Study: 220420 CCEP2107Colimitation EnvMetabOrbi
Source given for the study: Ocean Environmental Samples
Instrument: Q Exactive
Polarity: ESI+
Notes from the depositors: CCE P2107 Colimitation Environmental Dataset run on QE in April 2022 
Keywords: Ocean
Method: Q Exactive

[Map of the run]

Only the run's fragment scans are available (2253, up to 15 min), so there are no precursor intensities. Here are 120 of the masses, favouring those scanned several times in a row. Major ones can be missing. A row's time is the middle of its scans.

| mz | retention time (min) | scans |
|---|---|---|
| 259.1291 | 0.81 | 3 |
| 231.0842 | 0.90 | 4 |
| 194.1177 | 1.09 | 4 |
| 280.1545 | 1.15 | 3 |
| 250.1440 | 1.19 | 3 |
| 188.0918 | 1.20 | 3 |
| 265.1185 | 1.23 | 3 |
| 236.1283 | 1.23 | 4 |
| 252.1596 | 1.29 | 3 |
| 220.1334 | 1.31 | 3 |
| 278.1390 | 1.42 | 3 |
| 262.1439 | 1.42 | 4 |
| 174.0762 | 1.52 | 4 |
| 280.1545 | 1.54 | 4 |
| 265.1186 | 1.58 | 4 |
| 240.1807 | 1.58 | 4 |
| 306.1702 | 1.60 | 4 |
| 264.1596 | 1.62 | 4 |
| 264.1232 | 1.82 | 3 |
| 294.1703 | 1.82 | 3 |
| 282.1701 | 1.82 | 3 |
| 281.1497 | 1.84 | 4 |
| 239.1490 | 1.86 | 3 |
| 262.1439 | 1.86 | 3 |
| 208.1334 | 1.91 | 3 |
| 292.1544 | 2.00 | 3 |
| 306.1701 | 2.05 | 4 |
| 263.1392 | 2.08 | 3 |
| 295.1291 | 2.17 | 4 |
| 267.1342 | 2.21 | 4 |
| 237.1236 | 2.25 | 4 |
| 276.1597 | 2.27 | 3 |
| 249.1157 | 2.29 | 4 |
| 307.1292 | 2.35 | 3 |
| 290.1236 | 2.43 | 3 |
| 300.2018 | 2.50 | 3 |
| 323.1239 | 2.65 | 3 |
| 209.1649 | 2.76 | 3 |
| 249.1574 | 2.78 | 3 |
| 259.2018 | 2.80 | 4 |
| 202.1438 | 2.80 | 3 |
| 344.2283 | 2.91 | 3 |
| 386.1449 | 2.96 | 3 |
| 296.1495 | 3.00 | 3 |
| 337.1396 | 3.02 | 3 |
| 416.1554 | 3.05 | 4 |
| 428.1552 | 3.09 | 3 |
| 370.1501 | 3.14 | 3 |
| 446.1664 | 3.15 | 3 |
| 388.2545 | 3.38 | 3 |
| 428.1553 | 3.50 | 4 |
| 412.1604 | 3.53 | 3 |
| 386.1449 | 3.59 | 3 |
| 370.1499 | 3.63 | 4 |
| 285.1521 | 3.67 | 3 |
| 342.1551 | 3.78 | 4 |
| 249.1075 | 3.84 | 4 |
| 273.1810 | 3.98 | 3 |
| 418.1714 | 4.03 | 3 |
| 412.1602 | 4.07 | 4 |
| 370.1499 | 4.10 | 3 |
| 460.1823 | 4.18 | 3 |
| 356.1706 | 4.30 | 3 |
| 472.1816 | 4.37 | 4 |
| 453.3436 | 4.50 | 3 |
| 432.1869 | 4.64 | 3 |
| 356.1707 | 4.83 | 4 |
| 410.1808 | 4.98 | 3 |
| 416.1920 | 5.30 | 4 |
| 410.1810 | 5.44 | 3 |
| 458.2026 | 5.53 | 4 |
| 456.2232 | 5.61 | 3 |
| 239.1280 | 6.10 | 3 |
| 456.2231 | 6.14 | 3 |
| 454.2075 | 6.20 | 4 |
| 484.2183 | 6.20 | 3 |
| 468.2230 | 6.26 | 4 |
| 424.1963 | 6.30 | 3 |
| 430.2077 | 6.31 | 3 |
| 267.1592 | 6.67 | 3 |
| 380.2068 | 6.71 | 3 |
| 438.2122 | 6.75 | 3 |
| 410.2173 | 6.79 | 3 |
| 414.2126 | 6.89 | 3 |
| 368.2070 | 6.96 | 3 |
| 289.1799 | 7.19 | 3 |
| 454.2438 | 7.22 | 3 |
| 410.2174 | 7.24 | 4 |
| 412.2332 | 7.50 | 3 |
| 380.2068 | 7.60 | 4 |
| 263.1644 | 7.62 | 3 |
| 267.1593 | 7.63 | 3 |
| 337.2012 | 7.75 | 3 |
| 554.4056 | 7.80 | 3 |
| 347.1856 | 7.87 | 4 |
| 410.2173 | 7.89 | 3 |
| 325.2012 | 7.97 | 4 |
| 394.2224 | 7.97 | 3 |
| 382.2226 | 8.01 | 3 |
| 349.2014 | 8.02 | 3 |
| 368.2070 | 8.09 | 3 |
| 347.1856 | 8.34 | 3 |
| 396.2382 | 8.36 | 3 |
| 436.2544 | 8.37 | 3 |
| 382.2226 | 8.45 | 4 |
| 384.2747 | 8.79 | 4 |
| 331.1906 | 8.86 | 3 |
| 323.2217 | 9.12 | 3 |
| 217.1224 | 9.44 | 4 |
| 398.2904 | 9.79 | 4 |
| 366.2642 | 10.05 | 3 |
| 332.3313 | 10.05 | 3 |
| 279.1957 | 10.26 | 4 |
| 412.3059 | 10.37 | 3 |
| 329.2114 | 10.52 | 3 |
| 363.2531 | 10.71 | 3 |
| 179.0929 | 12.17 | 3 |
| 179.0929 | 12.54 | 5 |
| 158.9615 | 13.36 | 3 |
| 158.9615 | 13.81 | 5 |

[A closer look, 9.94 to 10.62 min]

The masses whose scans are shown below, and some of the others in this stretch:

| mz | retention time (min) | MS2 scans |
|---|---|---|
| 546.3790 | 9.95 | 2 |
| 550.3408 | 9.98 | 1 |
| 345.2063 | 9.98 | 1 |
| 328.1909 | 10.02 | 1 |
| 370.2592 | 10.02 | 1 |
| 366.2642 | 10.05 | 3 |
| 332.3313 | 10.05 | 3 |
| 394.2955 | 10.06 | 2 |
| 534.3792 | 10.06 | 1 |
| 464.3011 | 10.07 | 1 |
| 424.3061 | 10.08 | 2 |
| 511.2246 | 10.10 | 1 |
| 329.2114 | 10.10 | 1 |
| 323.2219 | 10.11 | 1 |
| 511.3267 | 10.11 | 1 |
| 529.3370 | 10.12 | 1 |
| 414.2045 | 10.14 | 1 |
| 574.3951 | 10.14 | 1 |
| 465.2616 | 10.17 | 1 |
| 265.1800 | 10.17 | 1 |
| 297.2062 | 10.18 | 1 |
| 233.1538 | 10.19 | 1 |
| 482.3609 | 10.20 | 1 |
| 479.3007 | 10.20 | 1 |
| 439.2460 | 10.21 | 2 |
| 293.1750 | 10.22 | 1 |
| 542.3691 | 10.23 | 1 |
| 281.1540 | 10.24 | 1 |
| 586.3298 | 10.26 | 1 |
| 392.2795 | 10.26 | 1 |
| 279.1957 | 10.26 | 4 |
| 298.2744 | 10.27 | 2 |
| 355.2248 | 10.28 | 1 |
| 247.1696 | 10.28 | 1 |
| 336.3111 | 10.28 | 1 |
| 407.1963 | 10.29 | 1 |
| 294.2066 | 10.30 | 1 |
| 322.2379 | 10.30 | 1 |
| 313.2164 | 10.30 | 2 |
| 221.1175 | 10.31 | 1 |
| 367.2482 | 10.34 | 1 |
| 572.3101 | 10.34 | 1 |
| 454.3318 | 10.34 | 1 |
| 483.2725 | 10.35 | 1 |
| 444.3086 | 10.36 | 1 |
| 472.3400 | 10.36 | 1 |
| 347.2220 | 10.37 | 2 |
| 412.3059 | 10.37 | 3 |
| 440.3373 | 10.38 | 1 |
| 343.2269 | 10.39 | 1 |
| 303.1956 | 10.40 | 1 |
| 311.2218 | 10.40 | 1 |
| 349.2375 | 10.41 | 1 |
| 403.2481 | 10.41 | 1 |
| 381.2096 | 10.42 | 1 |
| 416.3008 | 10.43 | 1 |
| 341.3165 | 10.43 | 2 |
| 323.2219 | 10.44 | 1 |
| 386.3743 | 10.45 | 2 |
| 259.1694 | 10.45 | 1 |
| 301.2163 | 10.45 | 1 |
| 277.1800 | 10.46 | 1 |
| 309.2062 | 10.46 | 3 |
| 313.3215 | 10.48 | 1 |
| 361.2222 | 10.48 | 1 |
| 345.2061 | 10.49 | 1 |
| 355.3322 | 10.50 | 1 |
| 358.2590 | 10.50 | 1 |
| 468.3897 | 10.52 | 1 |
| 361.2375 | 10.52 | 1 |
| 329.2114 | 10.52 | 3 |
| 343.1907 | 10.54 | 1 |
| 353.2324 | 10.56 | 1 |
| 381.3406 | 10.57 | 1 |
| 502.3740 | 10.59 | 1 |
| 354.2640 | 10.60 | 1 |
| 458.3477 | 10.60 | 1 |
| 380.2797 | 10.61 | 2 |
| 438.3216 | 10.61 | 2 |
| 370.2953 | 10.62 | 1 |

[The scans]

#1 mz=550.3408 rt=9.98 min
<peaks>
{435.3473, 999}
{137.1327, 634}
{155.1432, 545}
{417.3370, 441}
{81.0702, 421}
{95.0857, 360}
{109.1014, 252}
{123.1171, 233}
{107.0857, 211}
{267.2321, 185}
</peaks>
C27H52NO8S+; most likely C27H48O8S as [M+NH4]+. No structure assigned.
Peak formulas, by exact mass: 267.2321 = C17H31O2+; 155.1432 = C10H19O+; 137.1327 = C10H17+; 123.1171 = C9H15+; 109.1014 = C8H13+; 107.0857 = C8H11+; 95.0857 = C7H11+; 81.0702 = C6H9+

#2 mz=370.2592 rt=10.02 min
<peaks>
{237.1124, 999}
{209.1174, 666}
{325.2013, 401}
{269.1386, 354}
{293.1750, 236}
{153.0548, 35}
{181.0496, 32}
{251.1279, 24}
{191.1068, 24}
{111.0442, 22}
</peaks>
Tentative composition C20H36NO5+.
Peak formulas, by exact mass: 325.2013 = C18H29O5+ (loss of C2H7N); 293.1750 = C17H25O4+; 269.1386 = C14H21O5+ (loss of C6H15N); 209.1174 = C12H17O3+ (loss of C8H19NO2)

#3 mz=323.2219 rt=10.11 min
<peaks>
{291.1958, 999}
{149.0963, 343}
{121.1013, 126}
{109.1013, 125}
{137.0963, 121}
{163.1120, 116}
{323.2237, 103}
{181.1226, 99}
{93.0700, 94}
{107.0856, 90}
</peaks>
Tentatively the lipid FA 18:4;O2 methyl ester (C19H30O4, [M+H]+).
Peak formulas, by exact mass: 323.2237 = C19H31O4+ precursor; 291.1958 = C18H27O3+ (loss of CH4O); 181.1226 = C11H17O2+ (loss of C8H14O2); 163.1120 = C11H15O+ (loss of C8H16O3); 149.0963 = C10H13O+ (loss of C9H18O3); 137.0963 = C9H13O+ (loss of C10H18O3); 121.1013 = C9H13+; 109.1013 = C8H13+; 107.0856 = C8H11+; 93.0700 = C7H9+

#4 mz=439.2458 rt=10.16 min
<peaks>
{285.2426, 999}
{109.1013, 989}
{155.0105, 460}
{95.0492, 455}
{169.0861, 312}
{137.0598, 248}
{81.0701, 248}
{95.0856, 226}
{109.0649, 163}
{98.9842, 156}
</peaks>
Likely the lipid LPG 14:0 (C20H41O9P, [M+H-H2O]+).
Peak formulas, by exact mass: 285.2426 = C17H33O3+ (loss of C3H7O5P); 169.0861 = C9H13O3+; 155.0105 = C3H8O5P+; 137.0598 = C8H9O2+; 109.1013 = C8H13+; 109.0649 = C7H9O+; 98.9842 = H4O4P+; 95.0856 = C7H11+; 95.0492 = C6H7O+; 81.0701 = C6H9+

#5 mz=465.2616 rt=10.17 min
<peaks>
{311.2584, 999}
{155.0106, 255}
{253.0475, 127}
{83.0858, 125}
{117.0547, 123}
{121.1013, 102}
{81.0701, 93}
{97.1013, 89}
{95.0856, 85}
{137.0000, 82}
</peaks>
Tentative composition C22H42O8P+.
Peak formulas, by exact mass: 311.2584 = C19H35O3+ (loss of C3H7O5P); 253.0475 = C8H14O7P+; 155.0106 = C3H8O5P+; 137.0000 = C3H6O4P+; 121.1013 = C9H13+; 117.0547 = C5H9O3+; 97.1013 = C7H13+; 95.0856 = C7H11+; 83.0858 = C6H11+; 81.0701 = C6H9+

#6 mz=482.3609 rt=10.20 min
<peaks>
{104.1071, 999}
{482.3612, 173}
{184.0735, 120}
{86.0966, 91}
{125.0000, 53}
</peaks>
Likely the lipid LPC O-16:0 (C24H52NO6P, [M+H]+).
Peak formulas, by exact mass: 482.3612 = C24H53NO6P+ precursor; 184.0735 = C5H15NO4P+; 125.0000 = C2H6O4P+; 104.1071 = C5H14NO+; 86.0966 = C5H12N+

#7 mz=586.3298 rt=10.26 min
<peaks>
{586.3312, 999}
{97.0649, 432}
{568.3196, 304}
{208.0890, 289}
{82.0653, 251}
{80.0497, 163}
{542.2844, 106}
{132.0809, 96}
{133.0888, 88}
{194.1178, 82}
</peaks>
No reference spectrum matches. Ranked ion formulas (unconfirmed): C33H49NO6P+ 0.85. If C33H49NO6P+: peaks explained: 568.3196 C33H47NO5P+, 194.1178 C11H16NO2+, 132.0809 C9H10N+, 97.0649 C6H9O+, 82.0653 C5H8N+, 80.0497 C5H6N+. Mass differences fit H2O to 568.3196.

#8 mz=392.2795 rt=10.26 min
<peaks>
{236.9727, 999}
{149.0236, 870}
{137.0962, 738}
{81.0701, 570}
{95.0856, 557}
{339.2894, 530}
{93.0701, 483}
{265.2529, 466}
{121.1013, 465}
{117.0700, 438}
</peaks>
C23H38NO4+; most likely C23H34O4 as [M+NH4]+. No structure assigned.
Peak formulas, by exact mass: 265.2529 = C18H33O+ (loss of C5H5NO3); 149.0236 = C8H5O3+; 137.0962 = C9H13O+; 121.1013 = C9H13+; 117.0700 = C9H9+; 95.0856 = C7H11+; 93.0701 = C7H9+; 81.0701 = C6H9+

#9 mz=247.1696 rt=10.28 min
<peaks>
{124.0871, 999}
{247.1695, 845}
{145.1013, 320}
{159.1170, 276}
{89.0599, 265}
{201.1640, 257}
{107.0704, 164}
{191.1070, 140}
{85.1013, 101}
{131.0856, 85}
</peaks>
The ion is C16H23O2+.
Peak formulas, by exact mass: 247.1695 = C16H23O2+ precursor; 201.1640 = C15H21+ (loss of CH2O2); 191.1070 = C12H15O2+ (loss of C4H8); 159.1170 = C12H15+ (loss of C4H8O2); 131.0856 = C10H11+ (loss of C6H12O2); 85.1013 = C6H13+ (loss of C10H10O2)

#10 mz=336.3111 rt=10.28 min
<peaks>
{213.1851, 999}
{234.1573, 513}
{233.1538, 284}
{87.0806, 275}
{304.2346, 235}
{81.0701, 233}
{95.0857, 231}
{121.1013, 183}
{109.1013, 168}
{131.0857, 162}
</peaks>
Tentative composition C18H42NO4+. A better scan would help confirm this.

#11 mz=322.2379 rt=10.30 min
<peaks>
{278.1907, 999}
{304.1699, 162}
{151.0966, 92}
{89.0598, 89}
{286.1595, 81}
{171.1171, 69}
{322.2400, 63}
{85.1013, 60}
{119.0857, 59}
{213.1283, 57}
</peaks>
C19H32NO3+; most likely C19H28O3 as [M+NH4]+. No structure assigned. Much of the strong signal is not assigned to this ion.

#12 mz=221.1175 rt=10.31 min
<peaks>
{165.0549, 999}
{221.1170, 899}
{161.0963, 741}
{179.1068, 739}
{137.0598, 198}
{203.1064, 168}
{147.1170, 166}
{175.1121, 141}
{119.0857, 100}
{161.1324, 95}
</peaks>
The ion is C13H17O3+.
Peak formulas, by exact mass: 221.1170 = C13H17O3+ precursor; 203.1064 = C13H15O2+ (loss of H2O); 179.1068 = C11H15O2+ (loss of C2H2O); 175.1121 = C12H15O+ (loss of CH2O2); 165.0549 = C9H9O3+ (loss of C4H8); 161.0963 = C11H13O+ (loss of C2H4O2); 147.1170 = C11H15+ (loss of C2H2O3); 137.0598 = C8H9O2+ (loss of C5H8O); 119.0857 = C9H11+ (loss of C4H6O3)

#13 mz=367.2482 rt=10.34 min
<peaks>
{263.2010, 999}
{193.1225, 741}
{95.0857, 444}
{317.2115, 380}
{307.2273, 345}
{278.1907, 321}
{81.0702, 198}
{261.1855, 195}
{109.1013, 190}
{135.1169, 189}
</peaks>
The ion is C21H35O5+.
Peak formulas, by exact mass: 317.2115 = C20H29O3+; 307.2273 = C19H31O3+ (loss of C2H4O2); 263.2010 = C17H27O2+ (loss of C4H8O3); 261.1855 = C17H25O2+ (loss of C4H10O3); 193.1225 = C12H17O2+ (loss of C9H18O3); 135.1169 = C10H15+; 109.1013 = C8H13+; 95.0857 = C7H11+; 81.0702 = C6H9+

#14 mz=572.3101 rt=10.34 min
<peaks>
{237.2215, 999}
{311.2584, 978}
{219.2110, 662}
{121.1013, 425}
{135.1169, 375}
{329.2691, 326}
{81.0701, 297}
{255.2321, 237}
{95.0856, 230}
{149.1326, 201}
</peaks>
Likely the lipid SQMG 16:1 (C25H46O11S, [M+NH4]+).
Peak formulas, by exact mass: 329.2691 = C19H37O4+; 311.2584 = C19H35O3+; 255.2321 = C16H31O2+; 237.2215 = C16H29O+; 219.2110 = C16H27+; 149.1326 = C11H17+; 135.1169 = C10H15+; 121.1013 = C9H13+; 95.0856 = C7H11+; 81.0701 = C6H9+

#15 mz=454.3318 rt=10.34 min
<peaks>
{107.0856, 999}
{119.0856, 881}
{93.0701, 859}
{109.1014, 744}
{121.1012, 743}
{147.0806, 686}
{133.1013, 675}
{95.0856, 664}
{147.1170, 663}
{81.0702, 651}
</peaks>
The ion is C29H44NO3+.
Peak formulas, by exact mass: 147.1170 = C11H15+; 147.0806 = C10H11O+; 121.1012 = C9H13+; 119.0856 = C9H11+; 109.1014 = C8H13+; 107.0856 = C8H11+; 95.0856 = C7H11+; 93.0701 = C7H9+; 81.0702 = C6H9+

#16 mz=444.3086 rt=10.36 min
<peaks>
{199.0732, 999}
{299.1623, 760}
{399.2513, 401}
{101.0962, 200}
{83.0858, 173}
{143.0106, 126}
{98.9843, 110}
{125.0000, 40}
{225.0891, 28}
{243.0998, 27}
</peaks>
C20H47NO7P+; most likely C20H43O7P as [M+NH4]+. No structure assigned.
Peak formulas, by exact mass: 399.2513 = C18H40O7P+ (loss of C2H7N); 299.1623 = C12H28O6P+ (loss of C8H19NO); 199.0732 = C6H16O5P+; 143.0106 = C2H8O5P+; 101.0962 = C6H13O+; 98.9843 = H4O4P+; 83.0858 = C6H11+
Ranked candidates for C20H43O7P [M+NH4]+: CCCCCCOCCOP(=O)(OCCOCCCC)OCCOCCCC (in silico) 0.10; other 0.90

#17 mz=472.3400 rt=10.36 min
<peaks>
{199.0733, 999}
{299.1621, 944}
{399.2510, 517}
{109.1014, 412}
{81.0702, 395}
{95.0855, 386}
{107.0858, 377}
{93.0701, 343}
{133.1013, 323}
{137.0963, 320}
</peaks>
The ion is C27H47NNaO4+. Another ion of the same compound would help confirm this.
Peak formulas, by exact mass: 399.2510 = C23H36NaO4+ (loss of C4H11N); 299.1621 = C17H24NaO3+ (loss of C10H23NO); 199.0733 = C11H12NaO2+; 137.0963 = C9H13O+; 109.1014 = C8H13+; 107.0858 = C8H11+; 95.0855 = C7H11+; 93.0701 = C7H9+; 81.0702 = C6H9+

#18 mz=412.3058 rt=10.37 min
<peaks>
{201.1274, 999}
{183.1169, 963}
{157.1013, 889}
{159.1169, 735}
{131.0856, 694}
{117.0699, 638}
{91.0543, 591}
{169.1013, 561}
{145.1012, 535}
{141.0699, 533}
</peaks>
The ion is C23H42NO5+.
Peak formulas, by exact mass: 201.1274 = C14H17O+; 183.1169 = C14H15+; 169.1013 = C13H13+; 159.1169 = C12H15+; 157.1013 = C12H13+; 141.0699 = C11H9+; 131.0856 = C10H11+; 117.0699 = C9H9+; 91.0543 = C7H7+

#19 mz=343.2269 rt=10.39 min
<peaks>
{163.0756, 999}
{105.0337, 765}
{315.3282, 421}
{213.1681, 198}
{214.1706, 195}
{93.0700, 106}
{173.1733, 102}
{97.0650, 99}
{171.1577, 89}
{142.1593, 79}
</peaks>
The ion is C22H31O3+.
Peak formulas, by exact mass: 163.0756 = C10H11O2+ (loss of C12H20O); 105.0337 = C7H5O+; 97.0650 = C6H9O+; 93.0700 = C7H9+

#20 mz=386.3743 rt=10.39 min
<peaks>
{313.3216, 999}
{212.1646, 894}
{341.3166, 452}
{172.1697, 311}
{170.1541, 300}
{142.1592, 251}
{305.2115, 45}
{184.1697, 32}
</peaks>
Tentative composition C22H48N3O2+.
Peak formulas, by exact mass: 341.3166 = C20H41N2O2+ (loss of C2H7N); 313.3216 = C19H41N2O+ (loss of C3H7NO); 212.1646 = C12H22NO2+; 172.1697 = C10H22NO+; 170.1541 = C10H20NO+; 142.1592 = C9H20N+

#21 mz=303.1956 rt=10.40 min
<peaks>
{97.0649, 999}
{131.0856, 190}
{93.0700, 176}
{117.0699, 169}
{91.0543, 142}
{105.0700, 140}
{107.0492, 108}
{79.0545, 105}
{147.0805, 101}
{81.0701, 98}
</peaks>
C19H27O3+; most likely C19H26O3 as [M+H]+. No structure assigned.
Peak formulas, by exact mass: 147.0805 = C10H11O+ (loss of C9H16O2); 131.0856 = C10H11+ (loss of C9H16O3); 117.0699 = C9H9+ (loss of C10H18O3); 107.0492 = C7H7O+ (loss of C12H20O2); 105.0700 = C8H9+ (loss of C11H18O3); 97.0649 = C6H9O+; 93.0700 = C7H9+; 91.0543 = C7H7+; 81.0701 = C6H9+; 79.0545 = C6H7+

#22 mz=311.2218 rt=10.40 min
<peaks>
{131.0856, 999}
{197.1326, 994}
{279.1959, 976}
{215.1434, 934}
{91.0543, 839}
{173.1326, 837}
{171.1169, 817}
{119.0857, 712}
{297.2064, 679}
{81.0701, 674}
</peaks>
The ion is C18H31O4+.
Peak formulas, by exact mass: 297.2064 = C17H29O4+ (loss of CH2); 279.1959 = C17H27O3+ (loss of CH4O); 215.1434 = C15H19O+; 197.1326 = C15H17+; 171.1169 = C13H15+; 131.0856 = C10H11+; 119.0857 = C9H11+ (loss of C9H20O4); 91.0543 = C7H7+; 81.0701 = C6H9+

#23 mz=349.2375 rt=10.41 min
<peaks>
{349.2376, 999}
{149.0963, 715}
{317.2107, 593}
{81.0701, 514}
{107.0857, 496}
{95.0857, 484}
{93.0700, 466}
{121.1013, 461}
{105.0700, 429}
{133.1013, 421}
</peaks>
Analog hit: a known compound | CC(=O)OCC(=CC(=O)O)CCC1=C(C)CC(=O)C2C(C)(C)CCCC12C | [M+H]+ | delta -27.9949 | -CO. Formula C21H32O4, [M+H]+. The scaffold is a hypothesis.
Peak formulas, by exact mass: 349.2376 = C21H33O4+ precursor; 317.2107 = C20H29O3+ (loss of CH4O); 149.0963 = C10H13O+; 121.1013 = C9H13+; 107.0857 = C8H11+; 105.0700 = C8H9+; 95.0857 = C7H11+; 93.0700 = C7H9+; 81.0701 = C6H9+

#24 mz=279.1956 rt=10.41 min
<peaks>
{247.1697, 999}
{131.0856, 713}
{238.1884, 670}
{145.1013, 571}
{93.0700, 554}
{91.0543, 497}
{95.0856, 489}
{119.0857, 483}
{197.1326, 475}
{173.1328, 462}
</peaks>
The ion is C17H27O3+.
Peak formulas, by exact mass: 247.1697 = C16H23O2+ (loss of CH4O); 197.1326 = C15H17+; 173.1328 = C13H17+ (loss of C4H10O3); 131.0856 = C10H11+ (loss of C7H16O3); 119.0857 = C9H11+ (loss of C8H16O3); 95.0856 = C7H11+ (loss of C10H16O3); 93.0700 = C7H9+ (loss of C10H18O3); 91.0543 = C7H7+ (loss of C10H20O3)

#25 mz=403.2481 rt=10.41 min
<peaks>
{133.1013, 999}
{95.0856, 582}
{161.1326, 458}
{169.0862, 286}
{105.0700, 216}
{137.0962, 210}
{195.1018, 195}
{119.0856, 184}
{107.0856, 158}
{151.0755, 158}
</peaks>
The ion is C24H35O5+.
Peak formulas, by exact mass: 195.1018 = C11H15O3+; 169.0862 = C9H13O3+; 161.1326 = C12H17+; 151.0755 = C9H11O2+; 137.0962 = C9H13O+; 119.0856 = C9H11+; 107.0856 = C8H11+; 105.0700 = C8H9+; 95.0856 = C7H11+

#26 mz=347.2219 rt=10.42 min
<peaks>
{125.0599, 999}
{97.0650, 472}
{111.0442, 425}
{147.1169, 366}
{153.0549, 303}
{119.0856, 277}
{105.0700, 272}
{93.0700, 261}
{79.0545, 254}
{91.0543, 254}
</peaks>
C21H31O4+; most likely C21H30O4 as [M+H]+. No structure assigned.
Peak formulas, by exact mass: 153.0549 = C8H9O3+ (loss of C13H22O); 147.1169 = C11H15+; 125.0599 = C7H9O2+; 119.0856 = C9H11+; 111.0442 = C6H7O2+; 105.0700 = C8H9+; 97.0650 = C6H9O+; 93.0700 = C7H9+; 91.0543 = C7H7+; 79.0545 = C6H7+

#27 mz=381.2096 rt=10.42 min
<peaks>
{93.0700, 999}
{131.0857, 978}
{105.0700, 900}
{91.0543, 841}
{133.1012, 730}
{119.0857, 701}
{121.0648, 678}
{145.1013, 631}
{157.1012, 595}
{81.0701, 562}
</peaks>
Precursor ion composition C21H33O4S+; no structure assigned.
Peak formulas, by exact mass: 157.1012 = C12H13+; 131.0857 = C10H11+; 121.0648 = C8H9O+; 119.0857 = C9H11+; 105.0700 = C8H9+; 93.0700 = C7H9+; 91.0543 = C7H7+; 81.0701 = C6H9+

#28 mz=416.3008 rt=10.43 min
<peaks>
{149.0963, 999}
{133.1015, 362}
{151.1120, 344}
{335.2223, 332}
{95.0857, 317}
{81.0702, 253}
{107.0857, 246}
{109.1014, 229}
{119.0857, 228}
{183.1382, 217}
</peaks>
C22H42NO6+; most likely C22H38O6 as [M+NH4]+. No structure assigned.
Peak formulas, by exact mass: 335.2223 = C20H31O4+; 183.1382 = C11H19O2+; 151.1120 = C10H15O+; 149.0963 = C10H13O+; 119.0857 = C9H11+; 109.1014 = C8H13+; 107.0857 = C8H11+; 95.0857 = C7H11+; 81.0702 = C6H9+

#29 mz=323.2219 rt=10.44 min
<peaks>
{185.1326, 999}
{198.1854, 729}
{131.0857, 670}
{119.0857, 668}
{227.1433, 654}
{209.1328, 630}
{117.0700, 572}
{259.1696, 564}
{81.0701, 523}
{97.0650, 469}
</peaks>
Tentative composition C19H31O4+.
Peak formulas, by exact mass: 259.1696 = C17H23O2+; 227.1433 = C16H19O+; 209.1328 = C16H17+; 131.0857 = C10H11+ (loss of C9H20O4); 119.0857 = C9H11+; 117.0700 = C9H9+; 97.0650 = C6H9O+; 81.0701 = C6H9+

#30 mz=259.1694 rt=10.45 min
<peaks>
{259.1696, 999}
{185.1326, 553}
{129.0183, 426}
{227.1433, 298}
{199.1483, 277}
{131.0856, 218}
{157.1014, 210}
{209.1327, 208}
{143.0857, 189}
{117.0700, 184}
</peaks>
The ion is C17H23O2+.
Peak formulas, by exact mass: 259.1696 = C17H23O2+ precursor; 227.1433 = C16H19O+ (loss of CH4O); 209.1327 = C16H17+; 199.1483 = C15H19+ (loss of C2H4O2); 185.1326 = C14H17+ (loss of C3H6O2); 157.1014 = C12H13+ (loss of C5H10O2); 143.0857 = C11H11+ (loss of C6H12O2); 131.0856 = C10H11+ (loss of C7H12O2); 117.0700 = C9H9+ (loss of C8H14O2)

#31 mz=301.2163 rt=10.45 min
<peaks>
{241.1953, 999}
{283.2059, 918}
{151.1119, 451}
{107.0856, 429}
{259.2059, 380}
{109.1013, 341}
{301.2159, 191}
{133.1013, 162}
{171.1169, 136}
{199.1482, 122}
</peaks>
The ion is C20H29O2+.
Peak formulas, by exact mass: 301.2159 = C20H29O2+ precursor; 283.2059 = C20H27O+ (loss of H2O); 259.2059 = C18H27O+ (loss of C2H2O); 241.1953 = C18H25+ (loss of C2H4O2); 199.1482 = C15H19+ (loss of C5H10O2); 171.1169 = C13H15+ (loss of C7H14O2); 151.1119 = C10H15O+ (loss of C10H14O); 109.1013 = C8H13+ (loss of C12H16O2); 107.0856 = C8H11+ (loss of C12H18O2)

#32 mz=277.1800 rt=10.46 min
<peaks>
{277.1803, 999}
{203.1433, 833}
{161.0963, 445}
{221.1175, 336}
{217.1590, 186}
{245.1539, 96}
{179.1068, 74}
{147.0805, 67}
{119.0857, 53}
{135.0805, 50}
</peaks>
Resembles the [M+H]+ spectrum of Terrecyclic Acid (C=C1C(=O)CC2C3CCC(C(=O)O)C12CC3(C)C, m/z 249.1485); the precursor differs by +C2H4. That gives C17H24O3 ([M+H]+). The formula is firmer than the structure.
Peak formulas, by exact mass: 277.1803 = C17H25O3+ precursor; 221.1175 = C13H17O3+ (loss of C4H8); 217.1590 = C15H21O+ (loss of C2H4O2); 203.1433 = C14H19O+ (loss of C3H6O2); 179.1068 = C11H15O2+ (loss of C6H10O); 161.0963 = C11H13O+ (loss of C6H12O2); 147.0805 = C10H11O+ (loss of C7H14O2); 119.0857 = C9H11+ (loss of C8H14O3)

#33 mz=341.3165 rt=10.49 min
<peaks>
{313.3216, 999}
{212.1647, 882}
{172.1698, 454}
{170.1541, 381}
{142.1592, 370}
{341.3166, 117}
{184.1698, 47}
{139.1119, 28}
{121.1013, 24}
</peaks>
The ion is C20H41N2O2+.
Peak formulas, by exact mass: 341.3166 = C20H41N2O2+ precursor; 313.3216 = C19H41N2O+ (loss of CO); 212.1647 = C12H22NO2+ (loss of C8H19N); 184.1698 = C11H22NO+ (loss of C9H19NO); 172.1698 = C10H22NO+ (loss of C10H19NO); 170.1541 = C10H20NO+ (loss of C10H21NO); 142.1592 = C9H20N+ (loss of C11H21NO2)

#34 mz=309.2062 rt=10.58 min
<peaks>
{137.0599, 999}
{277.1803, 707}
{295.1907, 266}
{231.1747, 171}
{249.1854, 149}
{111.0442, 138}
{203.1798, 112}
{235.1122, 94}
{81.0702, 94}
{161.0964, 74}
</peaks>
C18H29O4+; most likely C18H28O4 as [M+H]+. No structure assigned.
Peak formulas, by exact mass: 295.1907 = C17H27O4+ (loss of CH2); 277.1803 = C17H25O3+ (loss of CH4O); 249.1854 = C16H25O2+ (loss of C2H4O2); 231.1747 = C16H23O+ (loss of C2H6O3); 203.1798 = C15H23+ (loss of C3H6O4); 161.0964 = C11H13O+ (loss of C7H16O3); 137.0599 = C8H9O2+ (loss of C10H20O2); 111.0442 = C6H7O2+ (loss of C12H22O2); 81.0702 = C6H9+

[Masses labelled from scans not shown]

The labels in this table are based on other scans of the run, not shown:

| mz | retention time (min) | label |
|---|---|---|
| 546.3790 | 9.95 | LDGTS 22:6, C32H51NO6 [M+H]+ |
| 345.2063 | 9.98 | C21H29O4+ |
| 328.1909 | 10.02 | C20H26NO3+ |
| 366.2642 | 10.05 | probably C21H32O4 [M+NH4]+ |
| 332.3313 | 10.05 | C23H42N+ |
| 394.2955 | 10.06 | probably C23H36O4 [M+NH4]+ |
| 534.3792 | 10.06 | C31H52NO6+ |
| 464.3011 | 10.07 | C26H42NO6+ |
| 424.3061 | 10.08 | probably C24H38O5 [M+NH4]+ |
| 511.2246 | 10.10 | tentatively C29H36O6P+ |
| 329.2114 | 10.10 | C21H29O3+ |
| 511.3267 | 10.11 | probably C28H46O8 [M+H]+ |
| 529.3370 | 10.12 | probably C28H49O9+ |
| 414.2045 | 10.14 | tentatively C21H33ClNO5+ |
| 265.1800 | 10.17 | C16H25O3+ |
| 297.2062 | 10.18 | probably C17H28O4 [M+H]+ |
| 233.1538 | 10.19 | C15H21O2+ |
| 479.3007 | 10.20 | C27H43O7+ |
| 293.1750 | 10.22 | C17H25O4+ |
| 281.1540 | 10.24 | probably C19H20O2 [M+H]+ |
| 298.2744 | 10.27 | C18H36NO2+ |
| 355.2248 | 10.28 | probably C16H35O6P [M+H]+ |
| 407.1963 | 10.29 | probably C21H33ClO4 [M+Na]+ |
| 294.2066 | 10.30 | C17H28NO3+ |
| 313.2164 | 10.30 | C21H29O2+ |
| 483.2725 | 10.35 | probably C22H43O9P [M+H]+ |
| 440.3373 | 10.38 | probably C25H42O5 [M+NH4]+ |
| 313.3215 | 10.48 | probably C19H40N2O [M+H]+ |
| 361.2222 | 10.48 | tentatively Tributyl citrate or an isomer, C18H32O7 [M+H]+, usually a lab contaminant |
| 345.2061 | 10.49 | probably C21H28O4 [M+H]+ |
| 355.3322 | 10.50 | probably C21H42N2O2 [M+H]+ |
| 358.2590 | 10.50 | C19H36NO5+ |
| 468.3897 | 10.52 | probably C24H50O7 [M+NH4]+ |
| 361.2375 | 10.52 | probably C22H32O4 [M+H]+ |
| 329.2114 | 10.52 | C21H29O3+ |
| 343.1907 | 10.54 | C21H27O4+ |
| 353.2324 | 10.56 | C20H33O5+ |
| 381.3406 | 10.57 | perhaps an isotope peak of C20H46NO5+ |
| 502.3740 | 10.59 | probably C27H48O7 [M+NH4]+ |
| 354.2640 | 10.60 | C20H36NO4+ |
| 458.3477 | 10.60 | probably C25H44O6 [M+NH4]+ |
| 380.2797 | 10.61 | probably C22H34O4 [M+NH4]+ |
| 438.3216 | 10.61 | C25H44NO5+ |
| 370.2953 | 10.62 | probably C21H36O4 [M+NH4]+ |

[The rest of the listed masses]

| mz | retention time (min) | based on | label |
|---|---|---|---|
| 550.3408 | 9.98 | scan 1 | probably C27H48O8S [M+NH4]+ |
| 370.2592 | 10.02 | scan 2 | tentatively C20H36NO5+ |
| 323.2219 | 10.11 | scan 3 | tentatively FA 18:4;O2 methyl ester, C19H30O4 [M+H]+ |
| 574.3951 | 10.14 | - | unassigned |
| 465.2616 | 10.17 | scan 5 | tentatively C22H42O8P+ |
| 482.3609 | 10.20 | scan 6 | likely LPC O-16:0, C24H52NO6P [M+H]+ |
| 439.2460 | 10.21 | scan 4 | likely LPG 14:0, C20H41O9P [M+H-H2O]+ |
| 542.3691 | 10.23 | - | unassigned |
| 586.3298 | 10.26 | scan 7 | unassigned |
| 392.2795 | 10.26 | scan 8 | probably C23H34O4 [M+NH4]+ |
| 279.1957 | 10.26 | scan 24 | C17H27O3+ |
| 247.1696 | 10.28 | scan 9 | C16H23O2+ |
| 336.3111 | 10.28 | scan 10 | tentatively C18H42NO4+ |
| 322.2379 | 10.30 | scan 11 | probably C19H28O3 [M+NH4]+ (the spectrum may be mixed) |
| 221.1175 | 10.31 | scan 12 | C13H17O3+ |
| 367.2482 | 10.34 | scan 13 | C21H35O5+ |
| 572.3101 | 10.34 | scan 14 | likely SQMG 16:1, C25H46O11S [M+NH4]+ |
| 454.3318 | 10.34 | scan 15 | C29H44NO3+ |
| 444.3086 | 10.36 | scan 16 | probably C20H43O7P [M+NH4]+ |
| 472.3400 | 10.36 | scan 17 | probably C27H47NNaO4+ |
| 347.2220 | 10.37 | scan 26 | probably C21H30O4 [M+H]+ |
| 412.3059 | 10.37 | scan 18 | C23H42NO5+ |
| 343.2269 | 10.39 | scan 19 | C22H31O3+ |
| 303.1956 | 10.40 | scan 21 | probably C19H26O3 [M+H]+ |
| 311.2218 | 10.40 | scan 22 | C18H31O4+ |
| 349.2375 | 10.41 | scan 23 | probably C21H32O4 [M+H]+ |
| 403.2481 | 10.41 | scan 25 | C24H35O5+ |
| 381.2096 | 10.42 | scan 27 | C21H33O4S+ |
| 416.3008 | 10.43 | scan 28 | probably C22H38O6 [M+NH4]+ |
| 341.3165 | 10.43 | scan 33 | C20H41N2O2+ |
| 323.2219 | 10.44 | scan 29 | tentatively C19H31O4+ |
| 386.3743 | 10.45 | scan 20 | tentatively C22H48N3O2+ |
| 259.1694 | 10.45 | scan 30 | C17H23O2+ |
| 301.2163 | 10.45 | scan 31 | C20H29O2+ |
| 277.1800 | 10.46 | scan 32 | probably C17H24O3 [M+H]+ |
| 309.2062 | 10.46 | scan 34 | probably C18H28O4 [M+H]+ |